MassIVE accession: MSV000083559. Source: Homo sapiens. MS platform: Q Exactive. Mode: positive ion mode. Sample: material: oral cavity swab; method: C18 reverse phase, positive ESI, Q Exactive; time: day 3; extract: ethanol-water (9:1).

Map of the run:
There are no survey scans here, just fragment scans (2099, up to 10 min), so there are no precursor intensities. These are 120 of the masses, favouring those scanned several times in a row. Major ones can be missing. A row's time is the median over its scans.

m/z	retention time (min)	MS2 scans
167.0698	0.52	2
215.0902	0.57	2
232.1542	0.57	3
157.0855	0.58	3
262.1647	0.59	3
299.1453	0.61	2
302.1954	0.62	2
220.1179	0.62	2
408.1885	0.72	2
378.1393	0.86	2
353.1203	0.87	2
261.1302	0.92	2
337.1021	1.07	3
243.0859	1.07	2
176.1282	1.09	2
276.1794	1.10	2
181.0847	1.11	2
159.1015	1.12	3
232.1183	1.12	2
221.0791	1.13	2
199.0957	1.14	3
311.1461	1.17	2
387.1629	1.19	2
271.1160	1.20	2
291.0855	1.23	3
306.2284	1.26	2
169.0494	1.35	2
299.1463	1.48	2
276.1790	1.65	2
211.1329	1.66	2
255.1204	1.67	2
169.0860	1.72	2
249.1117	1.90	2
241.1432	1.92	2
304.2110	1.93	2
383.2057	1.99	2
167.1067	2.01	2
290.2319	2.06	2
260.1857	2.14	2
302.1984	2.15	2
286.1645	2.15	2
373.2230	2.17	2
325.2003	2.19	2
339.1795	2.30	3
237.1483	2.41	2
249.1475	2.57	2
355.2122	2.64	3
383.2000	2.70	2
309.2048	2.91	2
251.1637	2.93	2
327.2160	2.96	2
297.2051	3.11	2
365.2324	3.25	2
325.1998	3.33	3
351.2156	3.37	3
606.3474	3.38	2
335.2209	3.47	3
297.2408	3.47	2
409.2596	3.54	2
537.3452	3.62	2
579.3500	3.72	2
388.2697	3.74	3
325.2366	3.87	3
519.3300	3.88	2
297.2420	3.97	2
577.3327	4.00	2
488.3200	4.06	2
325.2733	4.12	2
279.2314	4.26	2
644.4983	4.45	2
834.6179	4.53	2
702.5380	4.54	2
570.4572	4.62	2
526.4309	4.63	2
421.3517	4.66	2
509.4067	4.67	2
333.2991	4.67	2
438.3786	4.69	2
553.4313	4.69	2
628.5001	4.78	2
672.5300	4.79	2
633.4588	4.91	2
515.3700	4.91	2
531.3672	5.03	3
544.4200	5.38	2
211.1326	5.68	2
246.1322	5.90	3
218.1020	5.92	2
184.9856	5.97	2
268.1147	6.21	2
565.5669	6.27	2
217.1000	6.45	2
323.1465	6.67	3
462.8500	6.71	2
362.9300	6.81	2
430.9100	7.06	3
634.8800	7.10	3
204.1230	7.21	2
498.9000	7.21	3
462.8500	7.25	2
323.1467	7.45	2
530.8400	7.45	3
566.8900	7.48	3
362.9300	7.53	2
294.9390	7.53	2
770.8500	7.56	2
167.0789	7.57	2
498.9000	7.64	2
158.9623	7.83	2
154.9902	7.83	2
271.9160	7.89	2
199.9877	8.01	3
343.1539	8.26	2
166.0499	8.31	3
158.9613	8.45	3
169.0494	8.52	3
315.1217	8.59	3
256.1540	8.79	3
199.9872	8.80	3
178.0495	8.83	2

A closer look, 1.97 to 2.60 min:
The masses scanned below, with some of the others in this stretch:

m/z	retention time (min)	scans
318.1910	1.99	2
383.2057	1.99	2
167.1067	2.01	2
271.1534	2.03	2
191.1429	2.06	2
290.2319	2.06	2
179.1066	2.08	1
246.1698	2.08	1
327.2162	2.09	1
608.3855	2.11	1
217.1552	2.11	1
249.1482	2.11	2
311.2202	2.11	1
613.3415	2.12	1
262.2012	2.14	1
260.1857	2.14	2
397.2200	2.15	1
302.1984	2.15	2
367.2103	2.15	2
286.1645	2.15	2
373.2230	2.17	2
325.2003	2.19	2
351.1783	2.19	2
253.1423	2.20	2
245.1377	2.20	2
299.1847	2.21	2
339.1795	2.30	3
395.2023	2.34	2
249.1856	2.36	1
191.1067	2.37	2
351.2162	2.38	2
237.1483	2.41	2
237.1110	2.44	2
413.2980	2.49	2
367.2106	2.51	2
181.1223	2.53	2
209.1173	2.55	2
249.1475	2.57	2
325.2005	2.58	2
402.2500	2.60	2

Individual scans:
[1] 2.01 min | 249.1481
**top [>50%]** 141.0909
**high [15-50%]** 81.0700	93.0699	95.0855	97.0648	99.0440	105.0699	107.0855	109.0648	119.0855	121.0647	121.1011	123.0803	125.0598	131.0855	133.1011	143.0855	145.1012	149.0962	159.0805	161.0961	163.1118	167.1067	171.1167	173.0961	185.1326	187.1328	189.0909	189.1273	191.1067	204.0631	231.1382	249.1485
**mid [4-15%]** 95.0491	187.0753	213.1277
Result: Ion formula probably C13H22NaO3+. Another ion of the same compound would help confirm this.
Annotated peaks:
  m/z 249.1485 C13H22NaO3+ precursor
  m/z 189.1273 C13H17O+
  m/z 187.1328 C10H19O3+ loss of C3H3Na
  m/z 171.1167 C13H15+
  m/z 167.1067 C10H15O2+ loss of C3H7NaO
  m/z 163.1118 C11H15O+
  m/z 161.0961 C11H13O+
  m/z 145.1012 C11H13+
  m/z 143.0855 C11H11+
  m/z 141.0909 C8H13O2+ loss of C5H9NaO
  m/z 131.0855 C10H11+
  m/z 125.0598 C7H9O2+ loss of C6H13NaO
  m/z 121.0647 C8H9O+
  m/z 119.0855 C9H11+
  m/z 109.0648 C7H9O+ loss of C6H13NaO2
  m/z 107.0855 C8H11+ loss of C5H11NaO3
  m/z 105.0699 C8H9+
  m/z 99.0440 C5H7O2+ loss of C8H15NaO
  m/z 97.0648 C6H9O+ loss of C7H13NaO2
  m/z 95.0855 C7H11+ loss of C6H11NaO3
  m/z 95.0491 C6H7O+ loss of C7H15NaO2
  m/z 93.0699 C7H9+ loss of C6H13NaO3
  m/z 81.0700 C6H9+ loss of C7H13NaO3

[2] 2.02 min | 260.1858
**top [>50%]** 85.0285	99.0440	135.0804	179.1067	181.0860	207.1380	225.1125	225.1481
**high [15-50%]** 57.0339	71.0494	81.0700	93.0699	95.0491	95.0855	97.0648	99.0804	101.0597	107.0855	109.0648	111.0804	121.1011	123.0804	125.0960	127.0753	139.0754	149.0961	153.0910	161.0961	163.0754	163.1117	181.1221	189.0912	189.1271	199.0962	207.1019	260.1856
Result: Ion formula probably C13H26NO4+.
Annotated peaks:
  m/z 260.1856 C13H26NO4+ precursor
  m/z 225.1481 C13H21O3+ loss of H2O + NH3
  m/z 207.1380 C13H19O2+ loss of 2 H2O + NH3
  m/z 189.1271 C13H17O+
  m/z 181.1221 C11H17O2+
  m/z 179.1067 C11H15O2+
  m/z 163.1117 C11H15O+
  m/z 161.0961 C11H13O+
  m/z 139.0754 C8H11O2+
  m/z 127.0753 C7H11O2+ loss of C6H15NO2
  m/z 111.0804 C7H11O+ loss of C6H15NO3
  m/z 109.0648 C7H9O+
  m/z 107.0855 C8H11+
  m/z 101.0597 C5H9O2+ loss of C8H17NO2
  m/z 99.0804 C6H11O+ loss of C7H15NO3
  m/z 99.0440 C5H7O2+ loss of C8H19NO2
  m/z 97.0648 C6H9O+ loss of C7H17NO3
  m/z 95.0855 C7H11+ loss of C6H15NO4
  m/z 95.0491 C6H7O+
  m/z 93.0699 C7H9+
  m/z 85.0285 C4H5O2+ loss of C9H21NO2
  m/z 81.0700 C6H9+ loss of C7H17NO4
  m/z 71.0494 C4H7O+ loss of C9H19NO3
  m/z 57.0339 C3H5O+

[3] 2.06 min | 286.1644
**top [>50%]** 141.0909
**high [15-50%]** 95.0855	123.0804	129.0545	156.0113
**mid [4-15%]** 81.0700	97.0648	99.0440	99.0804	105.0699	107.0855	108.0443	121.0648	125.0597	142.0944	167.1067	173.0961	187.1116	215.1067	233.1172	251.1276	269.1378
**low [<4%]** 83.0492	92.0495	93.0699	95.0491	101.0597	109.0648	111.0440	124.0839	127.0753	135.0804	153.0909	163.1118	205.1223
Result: C14H24NO5+; most likely C14H20O5 as [M+NH4]+. No structure assigned.
Possible structures for C14H20O5 [M+NH4]+ (probability):
  0.10 CC1(C2CCC(C3(C)CCC(=O)O3)O2)CCC(=O)O1
  0.90 not listed
Annotated peaks:
  m/z 269.1378 C14H21O5+ loss of NH3
  m/z 251.1276 C14H19O4+ loss of H2O + NH3
  m/z 233.1172 C14H17O3+ loss of 2 H2O + NH3
  m/z 215.1067 C14H15O2+
  m/z 187.1116 C13H15O+
  m/z 173.0961 C12H13O+
  m/z 167.1067 C10H15O2+ loss of C4H9NO3
  m/z 141.0909 C8H13O2+ loss of C6H11NO3
  m/z 129.0545 C6H9O3+ loss of C8H15NO2
  m/z 125.0597 C7H9O2+ loss of C7H15NO3
  m/z 121.0648 C8H9O+ loss of C6H15NO4
  m/z 107.0855 C8H11+ loss of C6H13NO5
  m/z 105.0699 C8H9+ loss of C6H15NO5
  m/z 99.0804 C6H11O+ loss of C8H13NO4
  m/z 99.0440 C5H7O2+ loss of C9H17NO3
  m/z 97.0648 C6H9O+ loss of C8H15NO4
  m/z 95.0855 C7H11+ loss of C7H13NO5
  m/z 81.0700 C6H9+

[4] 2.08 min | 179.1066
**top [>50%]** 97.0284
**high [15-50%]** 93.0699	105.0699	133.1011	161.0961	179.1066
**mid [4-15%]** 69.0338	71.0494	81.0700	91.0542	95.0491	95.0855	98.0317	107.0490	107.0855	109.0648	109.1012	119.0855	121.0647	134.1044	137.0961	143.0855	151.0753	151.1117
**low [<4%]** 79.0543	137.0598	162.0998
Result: The ion is C11H15O2+.
Annotated peaks:
  m/z 179.1066 C11H15O2+ precursor
  m/z 161.0961 C11H13O+ loss of H2O
  m/z 151.1117 C10H15O+ loss of CO
  m/z 151.0753 C9H11O2+ loss of C2H4
  m/z 143.0855 C11H11+ loss of 2 H2O
  m/z 121.0647 C8H9O+ loss of C3H6O
  m/z 119.0855 C9H11+ loss of C2H4O2
  m/z 109.1012 C8H13+ loss of C3H2O2
  m/z 109.0648 C7H9O+ loss of C4H6O
  m/z 107.0855 C8H11+ loss of C3H4O2
  m/z 107.0490 C7H7O+ loss of C4H8O
  m/z 105.0699 C8H9+ loss of C3H6O2
  m/z 97.0284 C5H5O2+ loss of C6H10
  m/z 95.0855 C7H11+ loss of C4H4O2
  m/z 95.0491 C6H7O+ loss of C5H8O
  m/z 93.0699 C7H9+ loss of C4H6O2
  m/z 91.0542 C7H7+ loss of C4H8O2
  m/z 81.0700 C6H9+ loss of C5H6O2
  m/z 71.0494 C4H7O+ loss of C7H8O
  m/z 69.0338 C4H5O+ loss of C7H10O

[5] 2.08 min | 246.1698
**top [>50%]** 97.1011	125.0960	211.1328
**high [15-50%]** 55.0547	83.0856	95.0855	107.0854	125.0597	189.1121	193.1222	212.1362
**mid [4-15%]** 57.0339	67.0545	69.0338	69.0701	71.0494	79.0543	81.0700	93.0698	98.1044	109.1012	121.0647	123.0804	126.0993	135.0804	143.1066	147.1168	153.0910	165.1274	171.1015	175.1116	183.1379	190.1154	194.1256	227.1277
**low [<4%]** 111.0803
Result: C12H24NO4+; most likely C12H20O4 as [M+NH4]+. No structure assigned.
Annotated peaks:
  m/z 211.1328 C12H19O3+ loss of H2O + NH3
  m/z 193.1222 C12H17O2+ loss of 2 H2O + NH3
  m/z 189.1121 C9H17O4+ loss of C3H7N
  m/z 183.1379 C11H19O2+ loss of CH5NO2
  m/z 175.1116 C12H15O+
  m/z 171.1015 C9H15O3+ loss of C3H9NO
  m/z 165.1274 C11H17O+
  m/z 147.1168 C11H15+
  m/z 143.1066 C8H15O2+ loss of C4H9NO2
  m/z 125.0597 C7H9O2+
  m/z 121.0647 C8H9O+
  m/z 109.1012 C8H13+ loss of C4H11NO4
  m/z 107.0854 C8H11+
  m/z 97.1011 C7H13+ loss of C5H11NO4
  m/z 95.0855 C7H11+ loss of C5H13NO4
  m/z 93.0698 C7H9+
  m/z 83.0856 C6H11+ loss of C6H13NO4
  m/z 81.0700 C6H9+ loss of C6H15NO4
  m/z 79.0543 C6H7+
  m/z 71.0494 C4H7O+ loss of C8H17NO3
  m/z 69.0701 C5H9+ loss of C7H15NO4
  m/z 69.0338 C4H5O+ loss of C8H19NO3
  m/z 67.0545 C5H7+ loss of C7H17NO4
  m/z 57.0339 C3H5O+ loss of C9H19NO3
  m/z 55.0547 C4H7+ loss of C8H17NO4

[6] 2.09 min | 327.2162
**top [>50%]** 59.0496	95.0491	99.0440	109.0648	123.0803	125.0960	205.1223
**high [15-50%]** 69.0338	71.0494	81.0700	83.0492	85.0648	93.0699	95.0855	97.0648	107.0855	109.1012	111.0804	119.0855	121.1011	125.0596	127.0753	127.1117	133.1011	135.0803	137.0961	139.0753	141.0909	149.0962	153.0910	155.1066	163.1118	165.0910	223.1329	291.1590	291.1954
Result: The ion is C18H31O5+. Another ion of the same compound would help confirm this.
Annotated peaks:
  m/z 291.1954 C18H27O3+ loss of 2 H2O
  m/z 223.1329 C13H19O3+ loss of C5H12O2
  m/z 165.0910 C10H13O2+ loss of C8H18O3
  m/z 163.1118 C11H15O+ loss of C7H16O4
  m/z 155.1066 C9H15O2+ loss of C9H16O3
  m/z 141.0909 C8H13O2+ loss of C10H18O3
  m/z 139.0753 C8H11O2+ loss of C10H20O3
  m/z 127.1117 C8H15O+
  m/z 127.0753 C7H11O2+
  m/z 125.0596 C7H9O2+
  m/z 119.0855 C9H11+
  m/z 111.0804 C7H11O+
  m/z 109.1012 C8H13+
  m/z 109.0648 C7H9O+
  m/z 107.0855 C8H11+
  m/z 99.0440 C5H7O2+
  m/z 97.0648 C6H9O+
  m/z 95.0855 C7H11+
  m/z 95.0491 C6H7O+
  m/z 93.0699 C7H9+
  m/z 85.0648 C5H9O+
  m/z 83.0492 C5H7O+
  m/z 81.0700 C6H9+
  m/z 71.0494 C4H7O+
  m/z 69.0338 C4H5O+
  m/z 59.0496 C3H7O+

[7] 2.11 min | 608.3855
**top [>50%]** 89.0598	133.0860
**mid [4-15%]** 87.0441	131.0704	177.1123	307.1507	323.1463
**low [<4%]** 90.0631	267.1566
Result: Level 3: C26H54O14 | [M+NH4]+ | HO-PEG13-OH or isomer | O(CCOCCOCCOCCO)CCOCCOCCOCCOCCOCCOCCOCCOCCO.
Annotated peaks:
  m/z 177.1123 C8H17O4+
  m/z 89.0598 C4H9O2+
  m/z 87.0441 C4H7O2+

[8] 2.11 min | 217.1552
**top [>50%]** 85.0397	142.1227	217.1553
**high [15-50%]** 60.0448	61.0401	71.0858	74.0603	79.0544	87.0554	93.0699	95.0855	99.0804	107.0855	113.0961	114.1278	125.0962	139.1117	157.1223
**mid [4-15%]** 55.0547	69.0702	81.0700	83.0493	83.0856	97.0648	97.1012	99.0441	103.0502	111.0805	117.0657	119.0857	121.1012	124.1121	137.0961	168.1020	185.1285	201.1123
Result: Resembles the [M+NH4]+ spectrum of prima-1 (O=C1C2CCN(CC2)C1(CO)CO, m/z 203.1390); the precursor differs by +CH2. 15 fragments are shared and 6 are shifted. That gives C10H17NO3 ([M+NH4]+). The formula is firmer than the structure.
Annotated peaks:
  m/z 217.1553 C10H21N2O3+ precursor
  m/z 185.1285 C9H17N2O2+ loss of CH4O
  m/z 168.1020 C9H14NO2+
  m/z 157.1223 C9H17O2+ loss of CH4N2O
  m/z 142.1227 C8H16NO+ loss of C2H5NO2
  m/z 139.1117 C9H15O+ loss of CH6N2O2
  m/z 124.1121 C8H14N+ loss of C2H7NO3
  m/z 114.1278 C7H16N+ loss of C3H5NO3
  m/z 113.0961 C7H13O+ loss of C3H8N2O2
  m/z 107.0855 C8H11+
  m/z 103.0502 C3H7N2O2+ loss of C7H14O
  m/z 99.0804 C6H11O+ loss of C4H10N2O2
  m/z 97.1012 C7H13+ loss of C3H8N2O3
  m/z 97.0648 C6H9O+ loss of C4H12N2O2
  m/z 95.0855 C7H11+ loss of C3H10N2O3
  m/z 93.0699 C7H9+
  m/z 87.0554 C3H7N2O+ loss of C7H14O2
  m/z 85.0397 C3H5N2O+ loss of C7H16O2
  m/z 83.0856 C6H11+ loss of C4H10N2O3
  m/z 83.0493 C5H7O+ loss of C5H14N2O2
  m/z 81.0700 C6H9+ loss of C4H12N2O3
  m/z 79.0544 C6H7+
  m/z 74.0603 C3H8NO+ loss of C7H13NO2
  m/z 71.0858 C5H11+ loss of C5H10N2O3
  m/z 69.0702 C5H9+ loss of C5H12N2O3
  m/z 60.0448 C2H6NO+ loss of C8H15NO2
  m/z 55.0547 C4H7+ loss of C6H14N2O3

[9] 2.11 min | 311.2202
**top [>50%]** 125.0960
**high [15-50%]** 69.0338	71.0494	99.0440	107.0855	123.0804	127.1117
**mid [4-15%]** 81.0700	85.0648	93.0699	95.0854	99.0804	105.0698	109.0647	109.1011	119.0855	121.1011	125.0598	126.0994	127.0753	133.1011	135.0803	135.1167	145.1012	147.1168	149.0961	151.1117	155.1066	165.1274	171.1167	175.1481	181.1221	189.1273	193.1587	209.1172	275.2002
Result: The ion is C18H31O4+.
Annotated peaks:
  m/z 275.2002 C18H27O2+ loss of 2 H2O
  m/z 209.1172 C12H17O3+ loss of C6H14O
  m/z 193.1587 C13H21O+ loss of C5H10O3
  m/z 181.1221 C11H17O2+ loss of C7H14O2
  m/z 175.1481 C13H19+ loss of C5H12O4
  m/z 171.1167 C13H15+
  m/z 165.1274 C11H17O+ loss of C7H14O3
  m/z 155.1066 C9H15O2+ loss of C9H16O2
  m/z 151.1117 C10H15O+ loss of C8H16O3
  m/z 147.1168 C11H15+ loss of C7H16O4
  m/z 145.1012 C11H13+
  m/z 135.1167 C10H15+ loss of C8H16O4
  m/z 127.1117 C8H15O+ loss of C10H16O3
  m/z 127.0753 C7H11O2+ loss of C11H20O2
  m/z 125.0598 C7H9O2+ loss of C11H22O2
  m/z 119.0855 C9H11+ loss of C9H20O4
  m/z 109.1011 C8H13+
  m/z 109.0647 C7H9O+
  m/z 107.0855 C8H11+
  m/z 105.0698 C8H9+
  m/z 99.0804 C6H11O+
  m/z 99.0440 C5H7O2+
  m/z 95.0854 C7H11+
  m/z 93.0699 C7H9+
  m/z 85.0648 C5H9O+
  m/z 81.0700 C6H9+
  m/z 71.0494 C4H7O+
  m/z 69.0338 C4H5O+

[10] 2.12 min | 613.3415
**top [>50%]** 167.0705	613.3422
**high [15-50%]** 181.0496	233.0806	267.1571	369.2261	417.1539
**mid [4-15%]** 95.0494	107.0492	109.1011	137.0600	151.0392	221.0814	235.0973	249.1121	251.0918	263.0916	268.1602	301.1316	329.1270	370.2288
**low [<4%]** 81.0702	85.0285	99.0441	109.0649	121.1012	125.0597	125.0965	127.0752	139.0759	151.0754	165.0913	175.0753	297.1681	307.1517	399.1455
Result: Appears at about the same time as scan 7, and together they fit one molecule, C26H54O14, as [M+NH4]+ there and [M+Na]+ here. [M+Na]+ of C26H54O14: HO-PEG13-OH, OCCOCCOCCOCCOCCOCCOCCOCCOCCOCCOCCOCCOCCO. Likely class: Organooxygen compounds. Another ion of the same compound would help confirm this.
Annotated peaks:
  m/z 613.3422 C26H54NaO14+ precursor
  m/z 399.1455 C13H28NaO12+
  m/z 263.0916 C14H15O5+
  m/z 251.0918 C13H15O5+
  m/z 249.1121 C14H17O4+
  m/z 235.0973 C13H15O4+
  m/z 233.0806 C13H13O4+
  m/z 221.0814 C12H13O4+
  m/z 181.0496 C9H9O4+
  m/z 175.0753 C11H11O2+
  m/z 167.0705 C9H11O3+
  m/z 165.0913 C10H13O2+
  m/z 151.0754 C9H11O2+
  m/z 151.0392 C8H7O3+
  m/z 139.0759 C8H11O2+
  m/z 137.0600 C8H9O2+
  m/z 127.0752 C7H11O2+
  m/z 125.0597 C7H9O2+
  m/z 109.1011 C8H13+
  m/z 109.0649 C7H9O+
  m/z 107.0492 C7H7O+
  m/z 99.0441 C5H7O2+
  m/z 95.0494 C6H7O+
  m/z 85.0285 C4H5O2+
  m/z 81.0702 C6H9+

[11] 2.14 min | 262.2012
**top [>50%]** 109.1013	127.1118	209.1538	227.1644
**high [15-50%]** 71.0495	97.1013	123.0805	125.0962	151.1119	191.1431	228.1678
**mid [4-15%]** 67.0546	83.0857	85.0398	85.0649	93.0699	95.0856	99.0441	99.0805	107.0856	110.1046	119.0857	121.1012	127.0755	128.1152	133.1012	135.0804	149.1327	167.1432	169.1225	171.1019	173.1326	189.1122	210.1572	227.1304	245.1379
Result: C13H28NO4+; most likely C13H24O4 as [M+NH4]+. No structure assigned.
Possible structures for C13H24O4 [M+NH4]+ (probability):
  0.11 CC(=O)CCC(O)C1(C)CCC(C(C)(C)O)O1
  0.89 not listed
Annotated peaks:
  m/z 227.1644 C13H23O3+ loss of H2O + NH3
  m/z 209.1538 C13H21O2+ loss of 2 H2O + NH3
  m/z 191.1431 C13H19O+
  m/z 189.1122 C9H17O4+ loss of C4H11N
  m/z 173.1326 C13H17+
  m/z 169.1225 C10H17O2+
  m/z 167.1432 C11H19O+
  m/z 151.1119 C10H15O+
  m/z 149.1327 C11H17+
  m/z 127.1118 C8H15O+ loss of C5H13NO3
  m/z 127.0755 C7H11O2+
  m/z 119.0857 C9H11+
  m/z 109.1013 C8H13+
  m/z 107.0856 C8H11+
  m/z 99.0805 C6H11O+ loss of C7H17NO3
  m/z 99.0441 C5H7O2+
  m/z 97.1013 C7H13+ loss of C6H15NO4
  m/z 95.0856 C7H11+
  m/z 93.0699 C7H9+
  m/z 85.0649 C5H9O+ loss of C8H19NO3
  m/z 83.0857 C6H11+ loss of C7H17NO4
  m/z 71.0495 C4H7O+ loss of C9H21NO3
  m/z 67.0546 C5H7+

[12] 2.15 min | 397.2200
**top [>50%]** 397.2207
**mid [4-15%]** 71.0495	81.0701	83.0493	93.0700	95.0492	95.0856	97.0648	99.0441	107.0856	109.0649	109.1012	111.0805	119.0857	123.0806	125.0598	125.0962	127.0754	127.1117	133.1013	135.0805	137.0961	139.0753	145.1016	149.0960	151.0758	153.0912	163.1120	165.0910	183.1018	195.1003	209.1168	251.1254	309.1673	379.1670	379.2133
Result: Ion formula probably C19H34NaO7+. The call may need more than this one scan.
Annotated peaks:
  m/z 397.2207 C19H34NaO7+ precursor
  m/z 251.1254 C12H20NaO4+ loss of C7H14O3
  m/z 209.1168 C12H17O3+
  m/z 183.1018 C10H15O3+
  m/z 165.0910 C10H13O2+
  m/z 163.1120 C11H15O+
  m/z 151.0758 C9H11O2+
  m/z 145.1016 C11H13+
  m/z 139.0753 C8H11O2+
  m/z 127.1117 C8H15O+
  m/z 127.0754 C7H11O2+
  m/z 125.0598 C7H9O2+
  m/z 119.0857 C9H11+
  m/z 111.0805 C7H11O+
  m/z 109.1012 C8H13+
  m/z 109.0649 C7H9O+
  m/z 107.0856 C8H11+
  m/z 99.0441 C5H7O2+
  m/z 97.0648 C6H9O+
  m/z 95.0856 C7H11+
  m/z 95.0492 C6H7O+
  m/z 93.0700 C7H9+
  m/z 83.0493 C5H7O+
  m/z 81.0701 C6H9+
  m/z 71.0495 C4H7O+

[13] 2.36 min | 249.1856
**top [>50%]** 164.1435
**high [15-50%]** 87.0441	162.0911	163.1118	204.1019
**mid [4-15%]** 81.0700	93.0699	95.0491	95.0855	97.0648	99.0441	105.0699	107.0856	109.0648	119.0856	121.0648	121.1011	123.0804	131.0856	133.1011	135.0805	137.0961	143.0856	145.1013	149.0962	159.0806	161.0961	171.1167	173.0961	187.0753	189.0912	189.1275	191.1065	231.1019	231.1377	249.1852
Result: Ion formula probably C16H25O2+. Another ion of the same compound would help confirm this.

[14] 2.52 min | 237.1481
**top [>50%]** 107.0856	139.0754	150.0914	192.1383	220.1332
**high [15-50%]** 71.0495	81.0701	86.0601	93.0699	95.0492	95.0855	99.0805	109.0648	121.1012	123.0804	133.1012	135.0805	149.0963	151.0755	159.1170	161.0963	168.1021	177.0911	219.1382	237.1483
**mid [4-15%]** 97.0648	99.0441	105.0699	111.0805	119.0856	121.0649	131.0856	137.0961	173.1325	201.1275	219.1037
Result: C14H21O3+; most likely C14H20O3 as [M+H]+. No structure assigned.
Annotated peaks:
  m/z 237.1483 C14H21O3+ precursor
  m/z 219.1382 C14H19O2+ loss of H2O
  m/z 201.1275 C14H17O+ loss of 2 H2O
  m/z 177.0911 C11H13O2+ loss of C3H8O
  m/z 173.1325 C13H17+ loss of CH2O2 + H2O
  m/z 161.0963 C11H13O+ loss of C3H8O2
  m/z 159.1170 C12H15+ loss of C2H6O3
  m/z 151.0755 C9H11O2+ loss of C5H10O
  m/z 139.0754 C8H11O2+ loss of C6H10O
  m/z 131.0856 C10H11+ loss of C4H10O3
  m/z 121.0649 C8H9O+ loss of C6H12O2
  m/z 119.0856 C9H11+ loss of C5H10O3
  m/z 111.0805 C7H11O+ loss of C7H10O2
  m/z 109.0648 C7H9O+ loss of C7H12O2
  m/z 107.0856 C8H11+ loss of C6H10O3
  m/z 105.0699 C8H9+ loss of C6H12O3
  m/z 99.0805 C6H11O+ loss of C8H10O2
  m/z 99.0441 C5H7O2+ loss of C9H14O
  m/z 97.0648 C6H9O+ loss of C8H12O2
  m/z 95.0855 C7H11+ loss of C7H10O3
  m/z 95.0492 C6H7O+ loss of C8H14O2
  m/z 93.0699 C7H9+ loss of C7H12O3
  m/z 81.0701 C6H9+ loss of C8H12O3
  m/z 71.0495 C4H7O+ loss of C10H14O2

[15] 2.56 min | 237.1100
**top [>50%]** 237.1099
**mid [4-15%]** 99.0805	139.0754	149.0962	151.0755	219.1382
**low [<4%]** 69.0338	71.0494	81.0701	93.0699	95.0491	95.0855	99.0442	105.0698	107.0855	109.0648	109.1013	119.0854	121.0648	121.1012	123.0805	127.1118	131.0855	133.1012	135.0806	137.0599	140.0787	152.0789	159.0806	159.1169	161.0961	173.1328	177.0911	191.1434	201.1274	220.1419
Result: Ion formula probably C13H17O4+. Another ion of the same compound would help confirm this.
Annotated peaks:
  m/z 237.1099 C13H17O4+ precursor
  m/z 177.0911 C11H13O2+ loss of C2H4O2
  m/z 161.0961 C11H13O+ loss of C2H4O3
  m/z 159.1169 C12H15+ loss of CH2O4
  m/z 159.0806 C11H11O+ loss of C2H6O3
  m/z 151.0755 C9H11O2+ loss of C4H6O2
  m/z 139.0754 C8H11O2+ loss of C5H6O2
  m/z 137.0599 C8H9O2+ loss of C5H8O2
  m/z 131.0855 C10H11+ loss of C3H6O4
  m/z 121.0648 C8H9O+ loss of C5H8O3
  m/z 119.0854 C9H11+ loss of C4H6O4
  m/z 109.1013 C8H13+ loss of C5H4O4
  m/z 109.0648 C7H9O+ loss of C6H8O3
  m/z 107.0855 C8H11+ loss of C5H6O4
  m/z 105.0698 C8H9+ loss of C5H8O4
  m/z 99.0805 C6H11O+ loss of C7H6O3
  m/z 99.0442 C5H7O2+ loss of C8H10O2
  m/z 95.0855 C7H11+ loss of C6H6O4
  m/z 95.0491 C6H7O+ loss of C7H10O3
  m/z 93.0699 C7H9+ loss of C6H8O4
  m/z 81.0701 C6H9+ loss of C7H8O4
  m/z 71.0494 C4H7O+ loss of C9H10O3
  m/z 69.0338 C4H5O+ loss of C9H12O3

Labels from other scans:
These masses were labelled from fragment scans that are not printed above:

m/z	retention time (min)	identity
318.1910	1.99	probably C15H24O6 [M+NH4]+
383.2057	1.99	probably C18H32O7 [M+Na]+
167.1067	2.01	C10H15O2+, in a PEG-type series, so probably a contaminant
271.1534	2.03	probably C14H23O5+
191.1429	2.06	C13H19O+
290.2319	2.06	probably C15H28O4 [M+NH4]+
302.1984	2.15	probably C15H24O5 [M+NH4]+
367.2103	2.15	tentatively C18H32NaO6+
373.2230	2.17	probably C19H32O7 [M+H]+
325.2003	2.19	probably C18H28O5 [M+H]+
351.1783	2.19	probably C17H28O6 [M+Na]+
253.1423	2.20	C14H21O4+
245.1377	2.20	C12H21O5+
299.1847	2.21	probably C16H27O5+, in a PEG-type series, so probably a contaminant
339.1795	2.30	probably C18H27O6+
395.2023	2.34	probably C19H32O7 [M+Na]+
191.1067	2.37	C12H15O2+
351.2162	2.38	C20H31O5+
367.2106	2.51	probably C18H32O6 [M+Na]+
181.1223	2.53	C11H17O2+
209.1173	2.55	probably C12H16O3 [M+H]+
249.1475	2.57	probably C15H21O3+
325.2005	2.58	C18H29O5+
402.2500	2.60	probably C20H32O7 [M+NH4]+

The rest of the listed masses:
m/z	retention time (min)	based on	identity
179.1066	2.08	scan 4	C11H15O2+
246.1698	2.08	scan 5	probably C12H20O4 [M+NH4]+
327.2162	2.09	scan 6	probably C18H31O5+
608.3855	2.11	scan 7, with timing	probably [M+NH4]+ of the molecule that gives 613.3415 (likely HO-PEG13-OH), usually a lab contaminant
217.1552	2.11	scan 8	probably C10H17NO3 [M+NH4]+
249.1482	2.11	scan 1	tentatively C13H22NaO3+
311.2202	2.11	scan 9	C18H31O4+
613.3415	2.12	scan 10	likely HO-PEG13-OH, C26H54O14 [M+Na]+, usually a lab contaminant
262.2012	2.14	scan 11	probably C13H24O4 [M+NH4]+
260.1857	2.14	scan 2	tentatively C13H26NO4+
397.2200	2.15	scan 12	tentatively C19H34NaO7+
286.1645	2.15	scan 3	probably C14H20O5 [M+NH4]+
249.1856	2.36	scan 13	tentatively C16H25O2+
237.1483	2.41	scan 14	probably C14H20O3 [M+H]+
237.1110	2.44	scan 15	tentatively C13H17O4+
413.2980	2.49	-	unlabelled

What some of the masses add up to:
- At 2.12 min, 2 masses probably come from one molecule, likely HO-PEG13-OH (C26H54O14), usually a lab contaminant: 613.3415 [M+Na]+ and 608.3855 [M+NH4]+.